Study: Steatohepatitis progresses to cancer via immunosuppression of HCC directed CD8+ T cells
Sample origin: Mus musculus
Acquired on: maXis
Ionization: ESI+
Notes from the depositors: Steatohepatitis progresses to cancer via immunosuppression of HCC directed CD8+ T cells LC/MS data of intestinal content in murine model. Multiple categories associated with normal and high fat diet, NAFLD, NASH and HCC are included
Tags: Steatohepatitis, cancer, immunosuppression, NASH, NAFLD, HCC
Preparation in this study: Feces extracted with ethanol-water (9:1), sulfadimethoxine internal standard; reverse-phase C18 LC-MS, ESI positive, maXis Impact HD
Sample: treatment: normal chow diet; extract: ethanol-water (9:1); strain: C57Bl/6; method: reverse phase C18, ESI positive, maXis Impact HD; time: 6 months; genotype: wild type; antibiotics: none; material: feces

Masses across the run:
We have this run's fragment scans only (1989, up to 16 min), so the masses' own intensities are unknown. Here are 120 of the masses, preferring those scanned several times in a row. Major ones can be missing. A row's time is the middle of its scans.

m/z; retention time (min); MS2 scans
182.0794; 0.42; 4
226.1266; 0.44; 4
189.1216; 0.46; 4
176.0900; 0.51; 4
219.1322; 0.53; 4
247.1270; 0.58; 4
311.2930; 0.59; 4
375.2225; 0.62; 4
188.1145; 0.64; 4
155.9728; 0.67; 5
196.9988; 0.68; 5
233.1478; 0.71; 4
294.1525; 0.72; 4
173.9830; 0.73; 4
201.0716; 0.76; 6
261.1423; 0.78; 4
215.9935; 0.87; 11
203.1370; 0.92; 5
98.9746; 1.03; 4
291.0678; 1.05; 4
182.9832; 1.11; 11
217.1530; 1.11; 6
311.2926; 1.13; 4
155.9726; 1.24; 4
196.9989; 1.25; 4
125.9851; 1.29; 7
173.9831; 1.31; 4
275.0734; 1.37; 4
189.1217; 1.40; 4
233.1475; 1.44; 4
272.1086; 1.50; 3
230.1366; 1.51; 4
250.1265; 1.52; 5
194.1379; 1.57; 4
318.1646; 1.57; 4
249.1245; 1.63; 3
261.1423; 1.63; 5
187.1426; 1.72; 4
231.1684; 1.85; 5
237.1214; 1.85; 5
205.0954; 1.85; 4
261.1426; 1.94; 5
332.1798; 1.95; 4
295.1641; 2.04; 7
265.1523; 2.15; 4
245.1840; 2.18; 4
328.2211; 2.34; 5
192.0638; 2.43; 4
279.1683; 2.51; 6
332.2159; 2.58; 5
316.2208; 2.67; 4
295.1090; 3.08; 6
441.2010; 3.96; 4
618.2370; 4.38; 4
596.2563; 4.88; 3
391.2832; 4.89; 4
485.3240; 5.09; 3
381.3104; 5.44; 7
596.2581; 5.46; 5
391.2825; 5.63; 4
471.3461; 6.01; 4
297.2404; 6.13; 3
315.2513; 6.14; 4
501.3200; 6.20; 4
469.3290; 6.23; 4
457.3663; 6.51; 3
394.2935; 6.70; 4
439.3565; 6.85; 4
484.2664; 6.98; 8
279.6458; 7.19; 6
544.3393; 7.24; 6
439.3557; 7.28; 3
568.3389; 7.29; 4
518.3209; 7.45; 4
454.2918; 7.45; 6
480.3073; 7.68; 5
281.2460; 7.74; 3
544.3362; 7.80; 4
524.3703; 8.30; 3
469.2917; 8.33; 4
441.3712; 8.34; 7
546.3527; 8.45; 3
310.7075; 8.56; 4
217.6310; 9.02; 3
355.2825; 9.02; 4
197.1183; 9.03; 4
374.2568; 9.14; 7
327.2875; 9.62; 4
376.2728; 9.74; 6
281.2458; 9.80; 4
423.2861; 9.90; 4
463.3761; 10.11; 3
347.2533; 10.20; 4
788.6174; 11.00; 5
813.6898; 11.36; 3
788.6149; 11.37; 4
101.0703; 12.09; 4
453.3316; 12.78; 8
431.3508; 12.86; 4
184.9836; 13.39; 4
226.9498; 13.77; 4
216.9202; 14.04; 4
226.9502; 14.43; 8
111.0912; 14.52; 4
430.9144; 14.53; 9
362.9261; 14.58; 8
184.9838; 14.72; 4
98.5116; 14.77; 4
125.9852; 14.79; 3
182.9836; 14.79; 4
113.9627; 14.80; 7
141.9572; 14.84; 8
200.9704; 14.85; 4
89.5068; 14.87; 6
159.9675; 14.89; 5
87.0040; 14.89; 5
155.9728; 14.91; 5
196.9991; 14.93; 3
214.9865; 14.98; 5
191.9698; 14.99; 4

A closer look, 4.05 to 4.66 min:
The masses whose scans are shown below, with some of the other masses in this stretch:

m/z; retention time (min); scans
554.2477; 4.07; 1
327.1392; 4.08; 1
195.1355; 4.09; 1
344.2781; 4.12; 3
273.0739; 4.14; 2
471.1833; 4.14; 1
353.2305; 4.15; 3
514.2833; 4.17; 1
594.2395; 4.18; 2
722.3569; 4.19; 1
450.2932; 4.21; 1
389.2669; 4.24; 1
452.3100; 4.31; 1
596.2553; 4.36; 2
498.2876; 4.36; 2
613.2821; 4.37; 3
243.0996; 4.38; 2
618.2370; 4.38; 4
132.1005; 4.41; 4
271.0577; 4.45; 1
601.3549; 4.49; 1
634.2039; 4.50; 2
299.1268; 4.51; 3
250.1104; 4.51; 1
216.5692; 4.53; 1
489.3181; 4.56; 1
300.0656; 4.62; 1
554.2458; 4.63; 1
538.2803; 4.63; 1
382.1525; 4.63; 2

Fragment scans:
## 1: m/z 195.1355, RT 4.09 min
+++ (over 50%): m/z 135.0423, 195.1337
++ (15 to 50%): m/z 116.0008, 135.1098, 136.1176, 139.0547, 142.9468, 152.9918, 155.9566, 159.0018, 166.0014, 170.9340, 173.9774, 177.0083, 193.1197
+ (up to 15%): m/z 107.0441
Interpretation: Ion formula probably C12H19O2+. A better scan would help confirm this.

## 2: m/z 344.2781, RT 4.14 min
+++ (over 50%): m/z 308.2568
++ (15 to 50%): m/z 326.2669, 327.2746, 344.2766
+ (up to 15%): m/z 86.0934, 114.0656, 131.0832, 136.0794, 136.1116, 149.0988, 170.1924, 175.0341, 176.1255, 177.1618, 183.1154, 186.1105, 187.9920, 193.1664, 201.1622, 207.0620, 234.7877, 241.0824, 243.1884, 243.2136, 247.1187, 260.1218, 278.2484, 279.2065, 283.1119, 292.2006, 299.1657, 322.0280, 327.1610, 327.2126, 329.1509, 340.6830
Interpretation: Ion formula probably C19H38NO4+. Estimated probability 0.84.
Peak formulas, by exact mass: m/z 131.0832 C10H11+; m/z 136.1116 C9H14N+; m/z 176.1255 C8H18NO3+; m/z 177.1618 C13H21+; m/z 183.1154 C14H15+; m/z 186.1105 C9H16NO3+; m/z 278.2484 C18H32NO+; m/z 308.2568 C19H34NO2+ (loss of 2 H2O); m/z 326.2669 C19H36NO3+ (loss of H2O); m/z 344.2766 C19H38NO4+ (precursor)

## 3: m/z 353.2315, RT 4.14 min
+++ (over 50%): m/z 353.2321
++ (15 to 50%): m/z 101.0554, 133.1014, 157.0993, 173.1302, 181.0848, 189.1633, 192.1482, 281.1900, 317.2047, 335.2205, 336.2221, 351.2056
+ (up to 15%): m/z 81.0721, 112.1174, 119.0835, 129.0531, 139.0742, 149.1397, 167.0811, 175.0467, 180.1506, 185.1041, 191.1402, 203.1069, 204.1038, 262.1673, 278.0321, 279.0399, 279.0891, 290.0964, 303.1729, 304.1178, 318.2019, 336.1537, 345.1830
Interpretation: Ion formula probably C20H33O5+.

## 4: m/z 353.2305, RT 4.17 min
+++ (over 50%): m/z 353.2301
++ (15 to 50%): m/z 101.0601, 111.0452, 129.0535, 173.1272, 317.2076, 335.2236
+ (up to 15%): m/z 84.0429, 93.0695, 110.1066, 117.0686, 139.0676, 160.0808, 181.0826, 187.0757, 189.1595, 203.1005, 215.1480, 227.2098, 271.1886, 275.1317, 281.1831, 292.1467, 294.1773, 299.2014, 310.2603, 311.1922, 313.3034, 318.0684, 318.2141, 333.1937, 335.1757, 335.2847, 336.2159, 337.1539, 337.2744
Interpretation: Ion C20H33O5+, likely [M+H]+ of C20H32O5; structure open.

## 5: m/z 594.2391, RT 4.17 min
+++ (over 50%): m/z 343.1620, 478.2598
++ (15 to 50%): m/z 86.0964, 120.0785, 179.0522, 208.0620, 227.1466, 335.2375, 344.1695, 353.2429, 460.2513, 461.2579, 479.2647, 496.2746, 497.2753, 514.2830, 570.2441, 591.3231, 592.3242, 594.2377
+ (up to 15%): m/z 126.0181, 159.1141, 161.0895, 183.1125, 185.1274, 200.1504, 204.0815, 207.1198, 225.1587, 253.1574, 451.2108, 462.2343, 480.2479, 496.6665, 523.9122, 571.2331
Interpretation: Ion formula probably C26H44NO10S2+. Estimated probability 0.59. Likely class: Steroids and steroid derivatives.
Peak formulas, by exact mass: m/z 86.0964 C5H12N+; m/z 120.0785 C8H10N+; m/z 126.0181 C5H4NO3+; m/z 159.1141 C12H15+; m/z 208.0620 C7H14NO4S+; m/z 227.1466 C13H23OS+; m/z 353.2429 C24H33O2+; m/z 514.2830 C26H44NO7S+ (loss of SO3); m/z 594.2377 C26H44NO10S2+ (precursor)
Possible structures for C26H43NO10S2 [M+H]+ (probability): Taurocholenate sulfate, CC(C=CC(=O)NCCS(=O)(=O)O)C1CCC2C3C(O)CC4CC(OS(=O)(=O)O)CCC4(C)C3CC(O)C12C, p=15%; CC(CCC(=O)NCCS(=O)(=O)O)C1CCC2C3C(O)C=C4CC(OS(=O)(=O)O)CCC4(C)C3CC(O)C12C, p=9%; not listed, p=76%

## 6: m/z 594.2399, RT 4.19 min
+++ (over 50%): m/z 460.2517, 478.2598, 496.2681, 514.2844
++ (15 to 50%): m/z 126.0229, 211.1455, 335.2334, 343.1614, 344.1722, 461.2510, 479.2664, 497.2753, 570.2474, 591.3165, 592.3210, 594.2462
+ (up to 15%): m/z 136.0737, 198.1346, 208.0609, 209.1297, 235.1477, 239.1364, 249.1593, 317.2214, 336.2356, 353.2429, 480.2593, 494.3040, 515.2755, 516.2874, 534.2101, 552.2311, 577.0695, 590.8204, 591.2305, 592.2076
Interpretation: Ion formula probably C26H44NO10S2+. Estimated probability 0.58.
Peak formulas, by exact mass: m/z 136.0737 C8H10NO+; m/z 209.1297 C16H17+; m/z 211.1455 C16H19+; m/z 249.1593 C19H21+; m/z 317.2214 C24H29+; m/z 335.2334 C24H31O+; m/z 353.2429 C24H33O2+; m/z 461.2510 C23H41O7S+; m/z 479.2664 C23H43O8S+; m/z 496.2681 C26H42NO6S+ (loss of H2O4S); m/z 514.2844 C26H44NO7S+ (loss of SO3); m/z 515.2755 C26H43O10+ (loss of HNS2); m/z 534.2101 C24H40NO8S2+ (loss of C2H4O2); m/z 552.2311 C24H42NO9S2+ (loss of C2H2O)
Possible structures for C26H43NO10S2 [M+H]+ (probability): Taurocholenate sulfate, CC(C=CC(=O)NCCS(=O)(=O)O)C1CCC2C3C(O)CC4CC(OS(=O)(=O)O)CCC4(C)C3CC(O)C12C, p=14%; CC(CCC(=O)NCCS(=O)(=O)O)C1CCC2C3C(O)C=C4CC(OS(=O)(=O)O)CCC4(C)C3CC(O)C12C, p=12%; not listed, p=74%

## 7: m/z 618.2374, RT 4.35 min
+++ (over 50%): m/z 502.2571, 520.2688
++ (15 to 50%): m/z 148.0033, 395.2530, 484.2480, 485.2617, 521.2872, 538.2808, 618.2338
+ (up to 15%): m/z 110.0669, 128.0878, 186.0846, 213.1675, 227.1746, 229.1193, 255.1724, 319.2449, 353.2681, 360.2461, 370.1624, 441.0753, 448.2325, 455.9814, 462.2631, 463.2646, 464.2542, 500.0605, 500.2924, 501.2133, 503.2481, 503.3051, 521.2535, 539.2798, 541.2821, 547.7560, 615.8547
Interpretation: Ion C26H45NNaO10S2+, likely [M+Na]+ of C26H45NO10S2; structure open. Estimated probability 0.84. Likely class: Steroids and steroid derivatives. A better scan would help confirm this.
Peak formulas, by exact mass: m/z 213.1675 C13H25S+; m/z 353.2681 C21H37O4+; m/z 360.2461 C20H35NNaO3+; m/z 520.2688 C26H43NNaO6S+ (loss of H2O4S); m/z 538.2808 C26H45NNaO7S+ (loss of SO3); m/z 539.2798 C26H44NaO10+ (loss of HNS2); m/z 618.2338 C26H45NNaO10S2+ (precursor)
Possible structures for C26H45NO10S2 [M+Na]+ (probability): 3-Sulfocholyltaurine, CC(CCC(=O)NCCS(=O)(=O)O)C1CCC2C3C(O)CC4CC(OS(=O)(=O)O)CCC4(C)C3CC(O)C12C, p=10%; not listed, p=90%

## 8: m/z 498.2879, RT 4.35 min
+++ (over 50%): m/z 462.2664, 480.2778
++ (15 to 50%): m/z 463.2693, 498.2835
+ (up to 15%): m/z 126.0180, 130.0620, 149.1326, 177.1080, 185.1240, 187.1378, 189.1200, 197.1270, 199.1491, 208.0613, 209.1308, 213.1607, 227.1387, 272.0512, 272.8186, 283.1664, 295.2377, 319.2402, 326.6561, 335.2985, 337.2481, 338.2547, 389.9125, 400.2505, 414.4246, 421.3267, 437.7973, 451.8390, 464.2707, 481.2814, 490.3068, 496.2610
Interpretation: [M+H-H2O]+ of C26H45NO7S; probably Taurocholic acid, CC(CCC(=O)NCCS(=O)(=O)O)C1CCC2C3C(O)CC4CC(O)CCC4(C)C3CC(O)C12C or a near isomer. Estimated probability 0.82. Likely class: Steroids and steroid derivatives.
Peak formulas, by exact mass: m/z 126.0180 C5H4NO3+; m/z 149.1326 C11H17+; m/z 199.1491 C12H23S+; m/z 208.0613 C7H14NO4S+; m/z 209.1308 C16H17+; m/z 213.1607 C16H21+; m/z 227.1387 C16H19O+; m/z 295.2377 C22H31+; m/z 337.2481 C24H33O+; m/z 338.2547 C16H36NO6+; m/z 400.2505 C21H38NO4S+ (loss of C5H6O2); m/z 462.2664 C26H40NO4S+ (loss of 2 H2O); m/z 480.2778 C26H42NO5S+ (loss of H2O); m/z 498.2835 C26H44NO6S+ (precursor)
Possible structures (probability): Taurocholic acid, CC(CCC(=O)NCCS(=O)(=O)O)C1CCC2C3C(O)CC4CC(O)CCC4(C)C3CC(O)C12C as [M+H-H2O]+, p=27%; CC(CCC(=O)NCCS(=O)(=O)O)C1CCC2C3=CCC4CC(O)CCC4(C)C3CC(O)C21C as [M+H]+ (in silico), p=4%; not listed, p=69%

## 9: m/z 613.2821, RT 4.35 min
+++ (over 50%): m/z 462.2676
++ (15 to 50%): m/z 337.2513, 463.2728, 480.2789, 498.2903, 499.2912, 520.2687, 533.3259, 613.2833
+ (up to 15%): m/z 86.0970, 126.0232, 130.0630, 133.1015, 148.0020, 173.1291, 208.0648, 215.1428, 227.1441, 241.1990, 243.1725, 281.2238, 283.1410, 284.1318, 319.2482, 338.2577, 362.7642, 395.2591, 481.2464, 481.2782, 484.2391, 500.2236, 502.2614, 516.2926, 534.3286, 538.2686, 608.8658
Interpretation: Comes out with scan 7, and the two masses fit one molecule, C26H45NO10S2, as [M+Na]+ there and [M+NH4]+ here. Going by this scan only: Losses from the precursor: SO3 to 533.3259. Fragments with one fitting formula: 86.0970 C5H12N+.

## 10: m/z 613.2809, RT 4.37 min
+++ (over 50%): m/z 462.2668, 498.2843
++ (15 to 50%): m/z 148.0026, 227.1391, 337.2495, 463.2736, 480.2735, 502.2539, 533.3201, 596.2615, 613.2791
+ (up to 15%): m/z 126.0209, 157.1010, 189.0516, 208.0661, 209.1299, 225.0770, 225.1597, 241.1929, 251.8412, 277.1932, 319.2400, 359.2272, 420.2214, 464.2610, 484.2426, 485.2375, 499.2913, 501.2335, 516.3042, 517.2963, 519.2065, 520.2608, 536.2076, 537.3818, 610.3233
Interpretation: Appears at about the same time as scan 7, and together they fit one molecule, C26H45NO10S2, as [M+Na]+ there and [M+NH4]+ here. The ion is then C26H49N2O10S2+.
Peak formulas, by exact mass: m/z 126.0209 C2H8NO3S+; m/z 157.1010 C12H13+; m/z 241.1929 C18H25+; m/z 498.2843 C23H48NO6S2+; m/z 501.2335 C25H41O6S2+; m/z 519.2065 C24H39O8S2+; m/z 520.2608 C21H46NO9S2+ (loss of C5H3NO); m/z 533.3201 C26H49N2O7S+ (loss of SO3); m/z 613.2791 C26H49N2O10S2+ (precursor)

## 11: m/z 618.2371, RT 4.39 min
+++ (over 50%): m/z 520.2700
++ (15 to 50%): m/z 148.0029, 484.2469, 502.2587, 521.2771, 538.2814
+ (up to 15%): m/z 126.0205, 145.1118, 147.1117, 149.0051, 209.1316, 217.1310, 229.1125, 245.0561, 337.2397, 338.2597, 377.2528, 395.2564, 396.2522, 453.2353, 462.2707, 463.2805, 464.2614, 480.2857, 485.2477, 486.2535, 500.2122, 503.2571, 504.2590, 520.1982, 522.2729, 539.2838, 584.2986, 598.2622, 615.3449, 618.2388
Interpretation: [M+Na]+ of C26H45NO10S2; a weak lead is 3-Sulfocholyltaurine, CC(CCC(=O)NCCS(=O)(=O)O)C1CCC2C3C(O)CC4CC(OS(=O)(=O)O)CCC4(C)C3CC(O)C12C or something close to it. Estimated probability 0.52. Likely class: Steroids and steroid derivatives.
Peak formulas, by exact mass: m/z 126.0205 C2H8NO3S+; m/z 337.2397 C17H37O4S+; m/z 480.2857 C24H43NNaO7+; m/z 520.2700 C26H43NNaO6S+ (loss of H2O4S); m/z 521.2771 C25H45O9S+ (loss of CNNaOS); m/z 538.2814 C26H45NNaO7S+ (loss of SO3); m/z 539.2838 C26H44NaO10+ (loss of HNS2); m/z 618.2388 C26H45NNaO10S2+ (precursor)
Possible structures for C26H45NO10S2 [M+Na]+ (probability): 3-Sulfocholyltaurine, CC(CCC(=O)NCCS(=O)(=O)O)C1CCC2C3C(O)CC4CC(OS(=O)(=O)O)CCC4(C)C3CC(O)C12C, p=18%; CC(CCC(=O)NCCS(=O)(=O)O)C1CCC2C3C(OS(=O)(=O)O)CC4CC(O)CCC4(C)C3CC(O)C12C, p=6%; CC(CCC(=O)NCCS(=O)(=O)O)C1CCC2C3C(O)CC4CC(O)CCC4(C)C3CC(OS(=O)(=O)O)C12C (in silico), p=3%; not listed, p=73%

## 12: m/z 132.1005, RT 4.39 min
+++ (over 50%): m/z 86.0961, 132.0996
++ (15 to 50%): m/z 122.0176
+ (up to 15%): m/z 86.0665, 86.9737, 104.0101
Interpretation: Ion C6H14NO2+, likely [M+H]+ of C6H13NO2; structure open. A better scan would help confirm this. Estimated probability 0.87.
Peak formulas, by exact mass: m/z 86.0961 C5H12N+ (loss of CH2O2); m/z 132.0996 C6H14NO2+ (precursor)
Possible structures for C6H13NO2 [M+H]+ (probability): Isoleucine, CCC(C)C(N)C(=O)O, p=23%; Leucine, CC(C)CC(N)C(=O)O, p=4%; not listed, p=73%

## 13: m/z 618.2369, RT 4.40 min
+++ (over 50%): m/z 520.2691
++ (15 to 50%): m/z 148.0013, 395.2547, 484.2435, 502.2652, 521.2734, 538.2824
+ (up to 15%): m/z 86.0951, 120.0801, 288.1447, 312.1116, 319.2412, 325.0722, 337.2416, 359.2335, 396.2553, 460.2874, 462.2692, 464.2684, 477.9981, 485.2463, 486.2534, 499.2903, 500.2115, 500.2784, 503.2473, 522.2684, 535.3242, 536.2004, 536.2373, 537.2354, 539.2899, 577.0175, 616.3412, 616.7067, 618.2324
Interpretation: [M+Na]+ of C26H45NO10S2; a weak lead is 3-Sulfocholyltaurine, CC(CCC(=O)NCCS(=O)(=O)O)C1CCC2C3C(O)CC4CC(OS(=O)(=O)O)CCC4(C)C3CC(O)C12C or something close to it. Estimated probability 0.52. Likely class: Steroids and steroid derivatives.
Peak formulas, by exact mass: m/z 120.0801 C8H10N+; m/z 464.2684 C22H42NO7S+; m/z 499.2903 C26H43O9+; m/z 520.2691 C26H43NNaO6S+ (loss of H2O4S); m/z 538.2824 C26H45NNaO7S+ (loss of SO3); m/z 618.2324 C26H45NNaO10S2+ (precursor)
Possible structures for C26H45NO10S2 [M+Na]+ (probability): 3-Sulfocholyltaurine, CC(CCC(=O)NCCS(=O)(=O)O)C1CCC2C3C(O)CC4CC(OS(=O)(=O)O)CCC4(C)C3CC(O)C12C, p=18%; CC(CCC(=O)NCCS(=O)(=O)O)C1CCC2C3C(OS(=O)(=O)O)CC4CC(O)CCC4(C)C3CC(O)C12C, p=6%; CC(CCC(=O)NCCS(=O)(=O)O)C1CCC2C3C(O)CC4CC(O)CCC4(C)C3CC(OS(=O)(=O)O)C12C (in silico), p=3%; not listed, p=73%

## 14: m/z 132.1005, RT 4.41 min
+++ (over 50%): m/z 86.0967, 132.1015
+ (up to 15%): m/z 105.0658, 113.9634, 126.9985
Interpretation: Ion C6H14NO2+, likely [M+H]+ of C6H13NO2; structure open. Estimated probability 0.89. Likely class: Carboxylic acids and derivatives.
Peak formulas, by exact mass: m/z 86.0967 C5H12N+ (loss of CH2O2); m/z 132.1015 C6H14NO2+ (precursor)

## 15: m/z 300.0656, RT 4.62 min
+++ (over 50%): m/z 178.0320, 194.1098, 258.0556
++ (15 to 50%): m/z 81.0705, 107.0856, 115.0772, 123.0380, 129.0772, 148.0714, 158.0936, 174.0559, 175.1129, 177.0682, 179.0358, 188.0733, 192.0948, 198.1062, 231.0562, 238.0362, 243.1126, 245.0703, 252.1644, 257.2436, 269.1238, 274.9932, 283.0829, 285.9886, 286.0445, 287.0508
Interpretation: Losses from the precursor: C2H2O to 258.0556. Fragments with one fitting formula: 107.0856 C8H11+, 81.0705 C6H9+.

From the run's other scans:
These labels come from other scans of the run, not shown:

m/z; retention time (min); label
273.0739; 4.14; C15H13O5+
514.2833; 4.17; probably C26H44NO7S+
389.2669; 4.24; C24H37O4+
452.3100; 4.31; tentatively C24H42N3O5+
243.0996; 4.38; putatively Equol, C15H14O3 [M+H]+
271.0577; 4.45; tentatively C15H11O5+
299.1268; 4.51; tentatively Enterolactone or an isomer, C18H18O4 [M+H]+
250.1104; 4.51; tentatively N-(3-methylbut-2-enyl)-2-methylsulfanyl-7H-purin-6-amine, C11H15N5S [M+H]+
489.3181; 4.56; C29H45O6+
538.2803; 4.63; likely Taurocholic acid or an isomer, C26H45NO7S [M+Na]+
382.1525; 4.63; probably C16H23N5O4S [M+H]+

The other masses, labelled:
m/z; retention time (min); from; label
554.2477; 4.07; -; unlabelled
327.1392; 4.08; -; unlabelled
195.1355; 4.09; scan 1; tentatively C12H19O2+
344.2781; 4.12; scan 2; tentatively C19H38NO4+
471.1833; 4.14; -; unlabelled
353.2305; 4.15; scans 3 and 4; probably C20H32O5 [M+H]+
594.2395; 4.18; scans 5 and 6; tentatively C26H44NO10S2+
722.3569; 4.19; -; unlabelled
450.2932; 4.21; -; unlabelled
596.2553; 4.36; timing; probably [M+H]+ of the molecule that gives 618.2370 (tentatively 3-Sulfocholyltaurine or an isomer)
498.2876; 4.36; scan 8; likely Taurocholic acid or an isomer, C26H45NO7S [M+H-H2O]+
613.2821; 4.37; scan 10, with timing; probably [M+NH4]+ of the molecule that gives 618.2370 (tentatively 3-Sulfocholyltaurine or an isomer)
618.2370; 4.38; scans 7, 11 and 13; tentatively 3-Sulfocholyltaurine or an isomer, C26H45NO10S2 [M+Na]+
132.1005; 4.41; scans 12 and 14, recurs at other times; probably C6H13NO2 [M+H]+ (perhaps background, or a peak's tail)
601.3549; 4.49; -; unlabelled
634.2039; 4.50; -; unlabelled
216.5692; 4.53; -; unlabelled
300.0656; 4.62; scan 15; unlabelled
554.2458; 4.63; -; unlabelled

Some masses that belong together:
- At 4.38 min, 3 masses probably come from one molecule, tentatively 3-Sulfocholyltaurine or an isomer (C26H45NO10S2): 618.2370 [M+Na]+, 596.2553 [M+H]+ and 613.2821 [M+NH4]+.